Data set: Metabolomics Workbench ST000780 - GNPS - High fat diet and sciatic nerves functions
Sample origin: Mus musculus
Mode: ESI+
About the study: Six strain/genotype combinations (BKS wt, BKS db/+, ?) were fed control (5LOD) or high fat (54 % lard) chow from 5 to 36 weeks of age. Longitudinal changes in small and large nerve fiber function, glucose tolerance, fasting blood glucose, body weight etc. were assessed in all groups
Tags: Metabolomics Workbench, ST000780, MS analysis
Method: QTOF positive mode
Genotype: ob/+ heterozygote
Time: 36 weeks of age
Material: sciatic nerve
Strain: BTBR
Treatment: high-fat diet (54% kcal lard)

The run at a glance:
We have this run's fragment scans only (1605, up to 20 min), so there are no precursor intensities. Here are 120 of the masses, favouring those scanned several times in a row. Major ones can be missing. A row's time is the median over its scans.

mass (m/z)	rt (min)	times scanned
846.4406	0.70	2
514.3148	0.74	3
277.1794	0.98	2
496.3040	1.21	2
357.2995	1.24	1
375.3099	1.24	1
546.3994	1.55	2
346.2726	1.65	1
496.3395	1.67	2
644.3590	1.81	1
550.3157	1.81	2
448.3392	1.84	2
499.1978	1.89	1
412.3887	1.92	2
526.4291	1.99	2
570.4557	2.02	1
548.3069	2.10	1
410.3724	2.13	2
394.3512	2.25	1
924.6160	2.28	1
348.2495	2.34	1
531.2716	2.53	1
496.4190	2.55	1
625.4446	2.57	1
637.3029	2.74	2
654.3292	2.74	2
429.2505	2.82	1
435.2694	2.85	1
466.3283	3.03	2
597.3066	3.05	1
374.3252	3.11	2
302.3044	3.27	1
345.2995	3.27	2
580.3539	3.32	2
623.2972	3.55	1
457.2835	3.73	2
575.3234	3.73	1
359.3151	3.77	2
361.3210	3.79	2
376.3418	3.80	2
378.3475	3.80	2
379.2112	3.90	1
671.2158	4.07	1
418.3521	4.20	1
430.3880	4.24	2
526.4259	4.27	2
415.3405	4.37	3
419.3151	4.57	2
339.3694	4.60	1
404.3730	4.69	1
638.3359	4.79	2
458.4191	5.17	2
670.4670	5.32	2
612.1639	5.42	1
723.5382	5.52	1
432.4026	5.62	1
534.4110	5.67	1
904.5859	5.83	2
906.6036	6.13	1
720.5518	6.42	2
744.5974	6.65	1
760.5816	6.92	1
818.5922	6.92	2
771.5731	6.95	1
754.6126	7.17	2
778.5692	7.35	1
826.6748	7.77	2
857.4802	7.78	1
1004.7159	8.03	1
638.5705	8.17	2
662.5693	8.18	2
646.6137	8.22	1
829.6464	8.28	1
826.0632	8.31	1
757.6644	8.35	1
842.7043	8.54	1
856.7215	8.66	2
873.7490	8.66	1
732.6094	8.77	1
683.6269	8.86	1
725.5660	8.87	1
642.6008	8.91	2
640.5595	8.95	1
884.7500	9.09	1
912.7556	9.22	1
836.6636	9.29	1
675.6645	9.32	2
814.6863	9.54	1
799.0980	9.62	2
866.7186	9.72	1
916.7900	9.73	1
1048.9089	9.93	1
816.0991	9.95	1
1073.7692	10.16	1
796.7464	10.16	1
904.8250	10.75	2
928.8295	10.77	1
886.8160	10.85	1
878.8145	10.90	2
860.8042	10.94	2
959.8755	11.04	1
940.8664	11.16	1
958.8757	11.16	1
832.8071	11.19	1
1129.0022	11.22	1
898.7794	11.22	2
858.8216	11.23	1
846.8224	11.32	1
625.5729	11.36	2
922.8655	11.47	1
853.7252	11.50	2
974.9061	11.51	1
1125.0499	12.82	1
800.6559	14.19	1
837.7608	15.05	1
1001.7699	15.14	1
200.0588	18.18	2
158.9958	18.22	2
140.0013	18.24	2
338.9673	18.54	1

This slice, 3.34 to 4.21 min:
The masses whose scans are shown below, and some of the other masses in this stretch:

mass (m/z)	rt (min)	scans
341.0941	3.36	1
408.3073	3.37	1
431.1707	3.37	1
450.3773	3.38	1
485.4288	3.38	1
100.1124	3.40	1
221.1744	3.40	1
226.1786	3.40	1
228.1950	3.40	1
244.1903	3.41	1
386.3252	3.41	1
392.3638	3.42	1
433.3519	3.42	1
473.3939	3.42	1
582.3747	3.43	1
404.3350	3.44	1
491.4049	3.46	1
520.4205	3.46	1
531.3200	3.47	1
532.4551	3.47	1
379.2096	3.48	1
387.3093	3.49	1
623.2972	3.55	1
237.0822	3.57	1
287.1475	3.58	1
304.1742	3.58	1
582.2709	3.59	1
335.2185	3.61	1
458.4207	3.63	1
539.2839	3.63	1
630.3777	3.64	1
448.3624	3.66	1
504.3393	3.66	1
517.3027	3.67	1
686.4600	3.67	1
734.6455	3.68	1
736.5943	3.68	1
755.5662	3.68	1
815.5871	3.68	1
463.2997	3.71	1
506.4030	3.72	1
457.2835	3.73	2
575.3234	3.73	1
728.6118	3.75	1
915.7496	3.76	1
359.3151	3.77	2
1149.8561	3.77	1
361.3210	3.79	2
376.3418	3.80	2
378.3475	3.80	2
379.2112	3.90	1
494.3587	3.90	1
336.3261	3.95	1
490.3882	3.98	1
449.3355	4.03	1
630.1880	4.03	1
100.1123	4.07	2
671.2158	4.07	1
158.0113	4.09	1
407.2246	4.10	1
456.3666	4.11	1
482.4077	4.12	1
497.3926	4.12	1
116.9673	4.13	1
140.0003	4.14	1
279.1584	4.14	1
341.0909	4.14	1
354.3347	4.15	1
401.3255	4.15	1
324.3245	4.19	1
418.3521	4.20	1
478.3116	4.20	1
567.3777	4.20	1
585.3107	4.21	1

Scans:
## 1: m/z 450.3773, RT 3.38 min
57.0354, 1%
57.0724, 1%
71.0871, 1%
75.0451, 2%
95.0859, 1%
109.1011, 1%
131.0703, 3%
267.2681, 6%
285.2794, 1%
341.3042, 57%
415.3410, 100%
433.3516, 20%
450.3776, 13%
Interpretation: [M+NH4]+ of C24H48O6; a weak lead is 3-(2,3-Dihydroxypropoxy)-2-hydroxypropyl stearate, CCCCCCCCCCCCCCCCCC(=O)OCC(O)COCC(O)CO or something close to it. Estimated probability 0.65. Class: Glycerolipids.
Fragment ions: 341.3042 C21H41O3+; 415.3410 C24H47O5+ (H2O + NH3 lost); 433.3516 C24H49O6+ (NH3 lost); 450.3776 C24H52NO6+ precursor

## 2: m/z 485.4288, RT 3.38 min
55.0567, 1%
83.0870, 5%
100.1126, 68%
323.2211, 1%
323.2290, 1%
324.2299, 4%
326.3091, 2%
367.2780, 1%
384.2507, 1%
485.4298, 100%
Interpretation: Ranked ion formulas (unconfirmed): C28H57N2O4+, score 0.47. By mass alone: 100.1126 C6H14N+.

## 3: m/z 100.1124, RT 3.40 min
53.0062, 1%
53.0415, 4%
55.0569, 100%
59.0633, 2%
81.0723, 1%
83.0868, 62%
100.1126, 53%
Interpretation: Composition C6H14N+; not identified further.

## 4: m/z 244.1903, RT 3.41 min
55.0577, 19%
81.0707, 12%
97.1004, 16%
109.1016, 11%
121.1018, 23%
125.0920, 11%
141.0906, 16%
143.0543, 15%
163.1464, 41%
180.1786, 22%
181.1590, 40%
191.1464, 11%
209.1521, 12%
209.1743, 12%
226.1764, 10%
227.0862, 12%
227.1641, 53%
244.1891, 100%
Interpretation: Composition C13H26NO3+; not identified further. A better scan would help confirm this.

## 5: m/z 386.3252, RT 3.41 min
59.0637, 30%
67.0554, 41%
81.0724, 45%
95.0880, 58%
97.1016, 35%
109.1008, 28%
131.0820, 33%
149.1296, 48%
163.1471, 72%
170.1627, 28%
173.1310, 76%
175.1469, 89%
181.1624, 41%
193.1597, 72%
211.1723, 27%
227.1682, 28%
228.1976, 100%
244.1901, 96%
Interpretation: By mass alone: 109.1008 C8H13+, 97.1016 C7H13+.

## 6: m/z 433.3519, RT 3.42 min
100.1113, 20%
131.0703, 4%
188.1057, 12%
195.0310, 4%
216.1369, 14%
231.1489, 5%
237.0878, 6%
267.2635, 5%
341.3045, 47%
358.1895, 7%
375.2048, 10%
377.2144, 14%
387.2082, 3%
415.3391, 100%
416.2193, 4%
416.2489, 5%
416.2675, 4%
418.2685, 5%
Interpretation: Elutes with scan 1, and the two masses fit one molecule, C24H48O6, as [M+NH4]+ there and [M+H]+ here. That would make the ion C24H49O6+.

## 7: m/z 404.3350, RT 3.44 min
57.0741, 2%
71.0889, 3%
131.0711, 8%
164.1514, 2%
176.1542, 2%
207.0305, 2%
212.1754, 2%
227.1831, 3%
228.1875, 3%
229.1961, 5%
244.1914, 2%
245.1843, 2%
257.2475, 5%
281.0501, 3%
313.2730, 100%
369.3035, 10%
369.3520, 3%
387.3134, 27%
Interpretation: Ranked ion formulas (unconfirmed): C22H46NO5+, score 0.74. The first would be C22H42O5 as [M+NH4]+. If C22H46NO5+: assigned ions: 387.3134 C22H43O5+, 313.2730 C19H37O3+, 257.2475 C16H33O2+, 131.0711 C6H11O3+. Neutral losses: C3H9NO2 to 313.2730.

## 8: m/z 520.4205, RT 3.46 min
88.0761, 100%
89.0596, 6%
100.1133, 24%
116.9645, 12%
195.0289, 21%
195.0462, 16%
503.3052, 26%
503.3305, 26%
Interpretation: By mass alone: 89.0596 C4H9O2+, 88.0761 C4H10NO+.

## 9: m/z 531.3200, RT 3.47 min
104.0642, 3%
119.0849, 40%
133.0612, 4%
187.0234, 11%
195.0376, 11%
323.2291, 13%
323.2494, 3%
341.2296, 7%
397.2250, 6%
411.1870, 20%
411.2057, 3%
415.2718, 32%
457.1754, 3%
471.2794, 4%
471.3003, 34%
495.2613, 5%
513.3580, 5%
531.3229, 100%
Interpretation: Neutral losses: C2H4O2 to 471.3003. By mass alone: 119.0849 C9H11+.

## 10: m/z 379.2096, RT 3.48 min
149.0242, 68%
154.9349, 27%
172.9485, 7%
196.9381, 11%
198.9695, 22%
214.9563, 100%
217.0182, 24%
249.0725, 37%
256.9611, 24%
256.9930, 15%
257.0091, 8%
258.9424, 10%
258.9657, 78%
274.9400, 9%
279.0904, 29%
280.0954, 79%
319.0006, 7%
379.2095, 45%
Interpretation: Unknown.

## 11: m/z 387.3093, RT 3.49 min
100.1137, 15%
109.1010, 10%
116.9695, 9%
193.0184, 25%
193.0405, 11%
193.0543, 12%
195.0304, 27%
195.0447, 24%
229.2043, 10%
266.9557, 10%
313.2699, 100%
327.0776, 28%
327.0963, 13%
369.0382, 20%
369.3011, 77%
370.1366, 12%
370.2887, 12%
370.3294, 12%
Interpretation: Neutral losses: H2O to 369.3011. By mass alone: 109.1010 C8H13+.

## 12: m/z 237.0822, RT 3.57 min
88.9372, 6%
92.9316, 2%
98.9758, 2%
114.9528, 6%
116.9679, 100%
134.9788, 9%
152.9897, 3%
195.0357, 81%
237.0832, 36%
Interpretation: Likely inorganic or metal-containing ion. Estimated probability 0.93.

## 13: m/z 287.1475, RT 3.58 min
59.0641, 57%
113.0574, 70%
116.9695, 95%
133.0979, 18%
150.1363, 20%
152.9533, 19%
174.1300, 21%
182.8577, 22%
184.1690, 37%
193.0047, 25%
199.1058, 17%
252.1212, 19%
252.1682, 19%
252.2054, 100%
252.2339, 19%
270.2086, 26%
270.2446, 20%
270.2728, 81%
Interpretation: Composition C14H23O6+; not identified further. This ion alone may not settle the call.

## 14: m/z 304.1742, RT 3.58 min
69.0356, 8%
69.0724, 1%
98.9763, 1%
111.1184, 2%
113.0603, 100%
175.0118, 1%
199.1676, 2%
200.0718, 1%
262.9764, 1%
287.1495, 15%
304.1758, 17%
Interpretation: [M+NH4]+ of C14H22O6; a weak lead is C=C(C)C(=O)OCCOCCOCCOC(=O)C(=C)C or something close to it. Estimated probability 0.52. Class: Carboxylic acids and derivatives.
Ranked candidates for C14H22O6 [M+NH4]+: C=C(C)C(=O)OCCOCCOCCOC(=O)C(=C)C: 0.47; something else: 0.53
Fragment ions: 113.0603 C6H9O2+; 287.1495 C14H23O6+ (NH3 lost); 304.1758 C14H26NO6+ precursor

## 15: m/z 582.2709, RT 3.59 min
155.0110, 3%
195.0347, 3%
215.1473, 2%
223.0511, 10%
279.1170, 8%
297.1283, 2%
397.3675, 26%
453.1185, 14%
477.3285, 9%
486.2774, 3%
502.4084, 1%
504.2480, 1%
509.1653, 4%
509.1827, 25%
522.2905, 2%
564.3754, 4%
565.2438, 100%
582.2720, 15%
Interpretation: Best ion formula, uncertain: C29H46NO7P2+.

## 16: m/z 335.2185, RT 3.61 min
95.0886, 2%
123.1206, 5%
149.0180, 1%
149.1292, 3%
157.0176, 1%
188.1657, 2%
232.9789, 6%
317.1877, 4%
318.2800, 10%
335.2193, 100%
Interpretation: Best ion formula, uncertain: C18H32NaO4+. This ion alone may not settle the call.

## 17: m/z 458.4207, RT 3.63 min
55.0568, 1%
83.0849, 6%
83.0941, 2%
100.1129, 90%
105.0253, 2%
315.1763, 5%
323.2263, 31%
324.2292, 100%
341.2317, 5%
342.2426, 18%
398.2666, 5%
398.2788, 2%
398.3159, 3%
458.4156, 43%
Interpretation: By mass alone: 100.1129 C6H14N+, 83.0849 C6H11+.

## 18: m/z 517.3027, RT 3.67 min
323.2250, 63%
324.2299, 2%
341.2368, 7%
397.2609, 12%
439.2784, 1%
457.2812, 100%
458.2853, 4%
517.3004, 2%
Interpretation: Ranked ion formulas (unconfirmed): C25H46N2O7P+, score 0.26.

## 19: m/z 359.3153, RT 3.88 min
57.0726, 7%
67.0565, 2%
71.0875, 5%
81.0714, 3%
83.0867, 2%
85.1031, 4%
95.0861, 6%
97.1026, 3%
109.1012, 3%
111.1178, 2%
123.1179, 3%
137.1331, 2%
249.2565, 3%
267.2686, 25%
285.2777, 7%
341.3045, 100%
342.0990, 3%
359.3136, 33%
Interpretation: Tentative: MG 18:0 (C21H42O4, [M+H]+).
Fragment ions: 95.0861 C7H11+; 109.1012 C8H13+; 111.1178 C8H15+; 123.1179 C9H15+; 137.1331 C10H17+; 249.2565 C18H33+; 267.2686 C18H35O+ (C3H8O3 lost); 285.2777 C18H37O2+ (C3H6O2 lost); 341.3045 C21H41O3+ (H2O lost); 359.3136 C21H43O4+ precursor

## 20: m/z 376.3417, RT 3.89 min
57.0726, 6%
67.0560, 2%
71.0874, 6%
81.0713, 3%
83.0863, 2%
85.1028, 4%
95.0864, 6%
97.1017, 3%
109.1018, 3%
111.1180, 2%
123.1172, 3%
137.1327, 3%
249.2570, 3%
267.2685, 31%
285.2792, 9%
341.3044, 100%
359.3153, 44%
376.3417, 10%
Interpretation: Comes out with scan 19, and the two masses fit one molecule, C21H42O4, as [M+H]+ there and [M+NH4]+ here. The ion is then C21H46NO4+.
Fragment ions: 95.0864 C7H11+; 267.2685 C18H35O+; 285.2792 C18H37O2+ (C3H9NO2 lost); 341.3044 C21H41O3+ (H2O + NH3 lost); 359.3153 C21H43O4+ (NH3 lost); 376.3417 C21H46NO4+ precursor

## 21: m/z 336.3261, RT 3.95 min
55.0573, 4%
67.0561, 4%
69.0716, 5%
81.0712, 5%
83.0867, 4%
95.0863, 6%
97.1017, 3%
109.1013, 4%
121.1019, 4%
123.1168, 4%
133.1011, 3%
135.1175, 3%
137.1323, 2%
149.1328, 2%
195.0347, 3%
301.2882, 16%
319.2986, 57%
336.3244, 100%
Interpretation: Composition C22H42NO+; not identified further. Estimated probability 0.99.
Fragment ions: 83.0867 C6H11+; 95.0863 C7H11+; 97.1017 C7H13+; 109.1013 C8H13+; 121.1019 C9H13+; 123.1168 C9H15+; 133.1011 C10H13+; 135.1175 C10H15+; 137.1323 C10H17+; 149.1328 C11H17+; 301.2882 C22H37+ (H2O + NH3 lost); 319.2986 C22H39O+ (NH3 lost); 336.3244 C22H42NO+ precursor

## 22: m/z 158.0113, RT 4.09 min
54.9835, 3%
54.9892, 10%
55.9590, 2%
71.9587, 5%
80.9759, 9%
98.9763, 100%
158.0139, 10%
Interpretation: Likely inorganic or metal-containing ion. Estimated probability 0.80.

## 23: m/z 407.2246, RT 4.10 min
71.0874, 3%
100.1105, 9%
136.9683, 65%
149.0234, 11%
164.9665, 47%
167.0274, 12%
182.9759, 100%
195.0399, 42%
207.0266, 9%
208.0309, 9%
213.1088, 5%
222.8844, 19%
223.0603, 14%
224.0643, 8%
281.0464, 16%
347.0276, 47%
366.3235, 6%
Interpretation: Best ion formula, uncertain: C20H39O4S2+. A better scan would help confirm this.

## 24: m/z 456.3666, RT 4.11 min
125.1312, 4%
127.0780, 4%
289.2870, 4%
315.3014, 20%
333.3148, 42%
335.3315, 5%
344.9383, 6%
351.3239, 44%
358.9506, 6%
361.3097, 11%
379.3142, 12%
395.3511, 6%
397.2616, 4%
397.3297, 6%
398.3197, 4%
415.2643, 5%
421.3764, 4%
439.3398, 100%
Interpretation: C26H50NO5+; most likely C26H46O5 as [M+NH4]+. No structure assigned. Estimated probability 0.97.
Ranked candidates for C26H46O5 [M+NH4]+: CCCCCCCCCCCCCCCCCC=C1CC(CO)(COC(C)=O)OC1=O: 0.46; something else: 0.54
Fragment ions: 333.3148 C23H41O+; 335.3315 C23H43O+; 351.3239 C23H43O2+; 361.3097 C24H41O2+; 395.3511 C25H47O3+ (CH3NO2 lost); 397.3297 C24H45O4+ (C2H5NO lost); 439.3398 C26H47O5+ (NH3 lost)

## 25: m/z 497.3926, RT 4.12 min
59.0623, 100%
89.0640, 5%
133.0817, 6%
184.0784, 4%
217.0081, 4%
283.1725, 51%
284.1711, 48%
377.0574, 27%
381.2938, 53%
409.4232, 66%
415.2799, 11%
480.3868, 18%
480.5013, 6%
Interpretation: Composition C28H53N2O5+; not identified further. This ion alone may not settle the call.

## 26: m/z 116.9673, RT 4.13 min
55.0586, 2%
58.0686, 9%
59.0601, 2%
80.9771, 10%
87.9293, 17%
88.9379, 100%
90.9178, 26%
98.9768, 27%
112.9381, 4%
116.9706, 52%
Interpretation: Likely inorganic or metal-containing ion. Estimated probability 0.80.

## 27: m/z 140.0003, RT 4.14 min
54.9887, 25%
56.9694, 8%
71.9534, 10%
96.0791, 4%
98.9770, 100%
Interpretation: Likely inorganic or metal-containing ion. Estimated probability 0.80.

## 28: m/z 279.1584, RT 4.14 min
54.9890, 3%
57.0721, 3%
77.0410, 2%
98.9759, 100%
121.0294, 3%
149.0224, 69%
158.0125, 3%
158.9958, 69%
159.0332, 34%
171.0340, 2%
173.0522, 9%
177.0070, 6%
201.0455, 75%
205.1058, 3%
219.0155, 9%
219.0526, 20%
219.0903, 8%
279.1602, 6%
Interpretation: Reads as calcium adduct ion (CaC10H27N2O4+). Estimated probability 0.73.

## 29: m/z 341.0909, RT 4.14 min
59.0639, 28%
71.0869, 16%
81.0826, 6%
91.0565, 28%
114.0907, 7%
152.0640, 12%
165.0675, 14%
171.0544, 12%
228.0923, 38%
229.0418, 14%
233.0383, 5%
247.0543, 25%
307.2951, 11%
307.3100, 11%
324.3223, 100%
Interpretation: Best ion formula, uncertain: C19H18O4P+.

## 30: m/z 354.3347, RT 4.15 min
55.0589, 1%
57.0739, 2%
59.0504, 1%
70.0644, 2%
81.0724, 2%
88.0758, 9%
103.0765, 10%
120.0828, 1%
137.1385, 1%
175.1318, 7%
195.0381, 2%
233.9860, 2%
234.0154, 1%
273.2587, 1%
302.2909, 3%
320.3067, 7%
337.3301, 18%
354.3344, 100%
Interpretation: By mass alone: 103.0765 C5H11O2+, 88.0758 C4H10NO+, 70.0644 C4H8N+.

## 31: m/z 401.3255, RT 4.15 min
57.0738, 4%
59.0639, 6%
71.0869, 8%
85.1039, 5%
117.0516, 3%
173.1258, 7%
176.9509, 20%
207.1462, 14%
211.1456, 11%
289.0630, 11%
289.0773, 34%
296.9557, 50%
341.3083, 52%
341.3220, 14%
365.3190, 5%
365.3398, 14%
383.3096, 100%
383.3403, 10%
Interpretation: Best ion formula, uncertain: C23H45O5+. A better scan would help confirm this.

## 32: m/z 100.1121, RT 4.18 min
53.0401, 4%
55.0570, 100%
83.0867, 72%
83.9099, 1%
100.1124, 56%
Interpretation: Composition C6H14N+; not identified further.

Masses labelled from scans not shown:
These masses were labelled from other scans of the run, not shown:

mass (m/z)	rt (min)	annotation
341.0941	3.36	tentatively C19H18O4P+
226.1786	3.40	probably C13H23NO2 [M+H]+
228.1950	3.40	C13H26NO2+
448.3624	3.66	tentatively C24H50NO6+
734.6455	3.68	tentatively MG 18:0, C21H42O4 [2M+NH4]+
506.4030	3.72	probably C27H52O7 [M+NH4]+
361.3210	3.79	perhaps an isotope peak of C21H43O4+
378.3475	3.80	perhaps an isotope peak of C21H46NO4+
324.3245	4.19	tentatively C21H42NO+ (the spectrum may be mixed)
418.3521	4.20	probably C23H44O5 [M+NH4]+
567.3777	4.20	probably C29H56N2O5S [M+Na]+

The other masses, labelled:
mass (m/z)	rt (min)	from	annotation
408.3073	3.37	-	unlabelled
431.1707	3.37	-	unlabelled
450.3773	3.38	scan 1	tentatively 3-(2,3-Dihydroxypropoxy)-2-hydroxypropyl stearate or an isomer, C24H48O6 [M+NH4]+, usually a lab contaminant
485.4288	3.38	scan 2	unlabelled
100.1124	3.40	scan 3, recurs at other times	probably C6H14N+ (perhaps background, or a peak's tail)
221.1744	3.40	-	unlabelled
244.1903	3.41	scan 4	probably C13H26NO3+
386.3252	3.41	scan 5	unlabelled
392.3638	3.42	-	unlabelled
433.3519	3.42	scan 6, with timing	probably [M+H]+ of the molecule that gives 450.3773 (C24H48O6), usually a lab contaminant
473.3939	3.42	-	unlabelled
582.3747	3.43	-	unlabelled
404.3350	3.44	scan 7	unlabelled
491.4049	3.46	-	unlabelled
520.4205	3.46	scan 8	unlabelled
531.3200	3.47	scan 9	unlabelled
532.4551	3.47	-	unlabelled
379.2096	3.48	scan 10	unlabelled
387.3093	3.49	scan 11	unlabelled
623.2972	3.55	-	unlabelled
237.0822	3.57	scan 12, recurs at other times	probably an inorganic or metal-containing ion (perhaps background, or a peak's tail)
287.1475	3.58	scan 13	probably C14H23O6+
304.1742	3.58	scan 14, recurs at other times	tentatively C=C(C)C(=O)OCCOCCOCCOC(=O)C(=C)C or an isomer, C14H22O6 [M+NH4]+, usually a lab contaminant (perhaps background, or a peak's tail)
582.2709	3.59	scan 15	tentatively C29H46NO7P2+
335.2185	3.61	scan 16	tentatively C18H32NaO4+
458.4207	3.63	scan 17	unlabelled
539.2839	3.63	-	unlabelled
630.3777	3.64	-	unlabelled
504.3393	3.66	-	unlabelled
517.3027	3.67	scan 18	unlabelled
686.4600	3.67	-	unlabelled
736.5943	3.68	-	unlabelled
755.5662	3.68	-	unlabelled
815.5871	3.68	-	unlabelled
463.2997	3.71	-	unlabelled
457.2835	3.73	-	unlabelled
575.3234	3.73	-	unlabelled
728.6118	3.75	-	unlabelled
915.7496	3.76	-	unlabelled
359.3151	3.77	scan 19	tentatively MG 18:0 or an isomer, C21H42O4 [M+H]+
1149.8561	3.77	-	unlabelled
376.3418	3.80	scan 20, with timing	probably [M+NH4]+ of the molecule that gives 359.3151 (tentatively MG 18:0 or an isomer)
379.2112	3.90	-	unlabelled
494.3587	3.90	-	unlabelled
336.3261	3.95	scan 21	C22H42NO+
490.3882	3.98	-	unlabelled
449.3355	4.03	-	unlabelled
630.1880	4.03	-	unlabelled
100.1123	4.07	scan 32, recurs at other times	probably C6H14N+ (perhaps background, or a peak's tail)
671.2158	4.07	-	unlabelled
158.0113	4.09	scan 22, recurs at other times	probably an inorganic or metal-containing ion (perhaps background, or a peak's tail)
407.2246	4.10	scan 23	tentatively C20H39O4S2+
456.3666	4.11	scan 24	probably C26H46O5 [M+NH4]+
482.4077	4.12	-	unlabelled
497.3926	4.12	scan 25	probably C28H53N2O5+
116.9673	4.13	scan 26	probably an inorganic or metal-containing ion
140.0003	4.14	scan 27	probably an inorganic or metal-containing ion
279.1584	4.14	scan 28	probably a calcium adduct ion
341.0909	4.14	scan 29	tentatively C19H18O4P+
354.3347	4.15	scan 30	unlabelled
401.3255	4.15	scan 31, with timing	probably [M+H]+ of the molecule that gives 418.3521 (C23H44O5)
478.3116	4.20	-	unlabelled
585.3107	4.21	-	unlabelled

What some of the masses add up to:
- At 3.38 min, 2 masses probably come from one molecule, tentatively 3-(2,3-Dihydroxypropoxy)-2-hydroxypropyl stearate or an isomer (C24H48O6), usually a lab contaminant: 450.3773 [M+NH4]+ and 433.3519 [M+H]+.
- At 3.77 min, 2 masses probably come from one molecule, tentatively MG 18:0 or an isomer (C21H42O4): 359.3151 [M+H]+ and 376.3418 [M+NH4]+.
- At 4.20 min, 2 masses probably come from one molecule, C23H44O5: 418.3521 [M+NH4]+ and 401.3255 [M+H]+.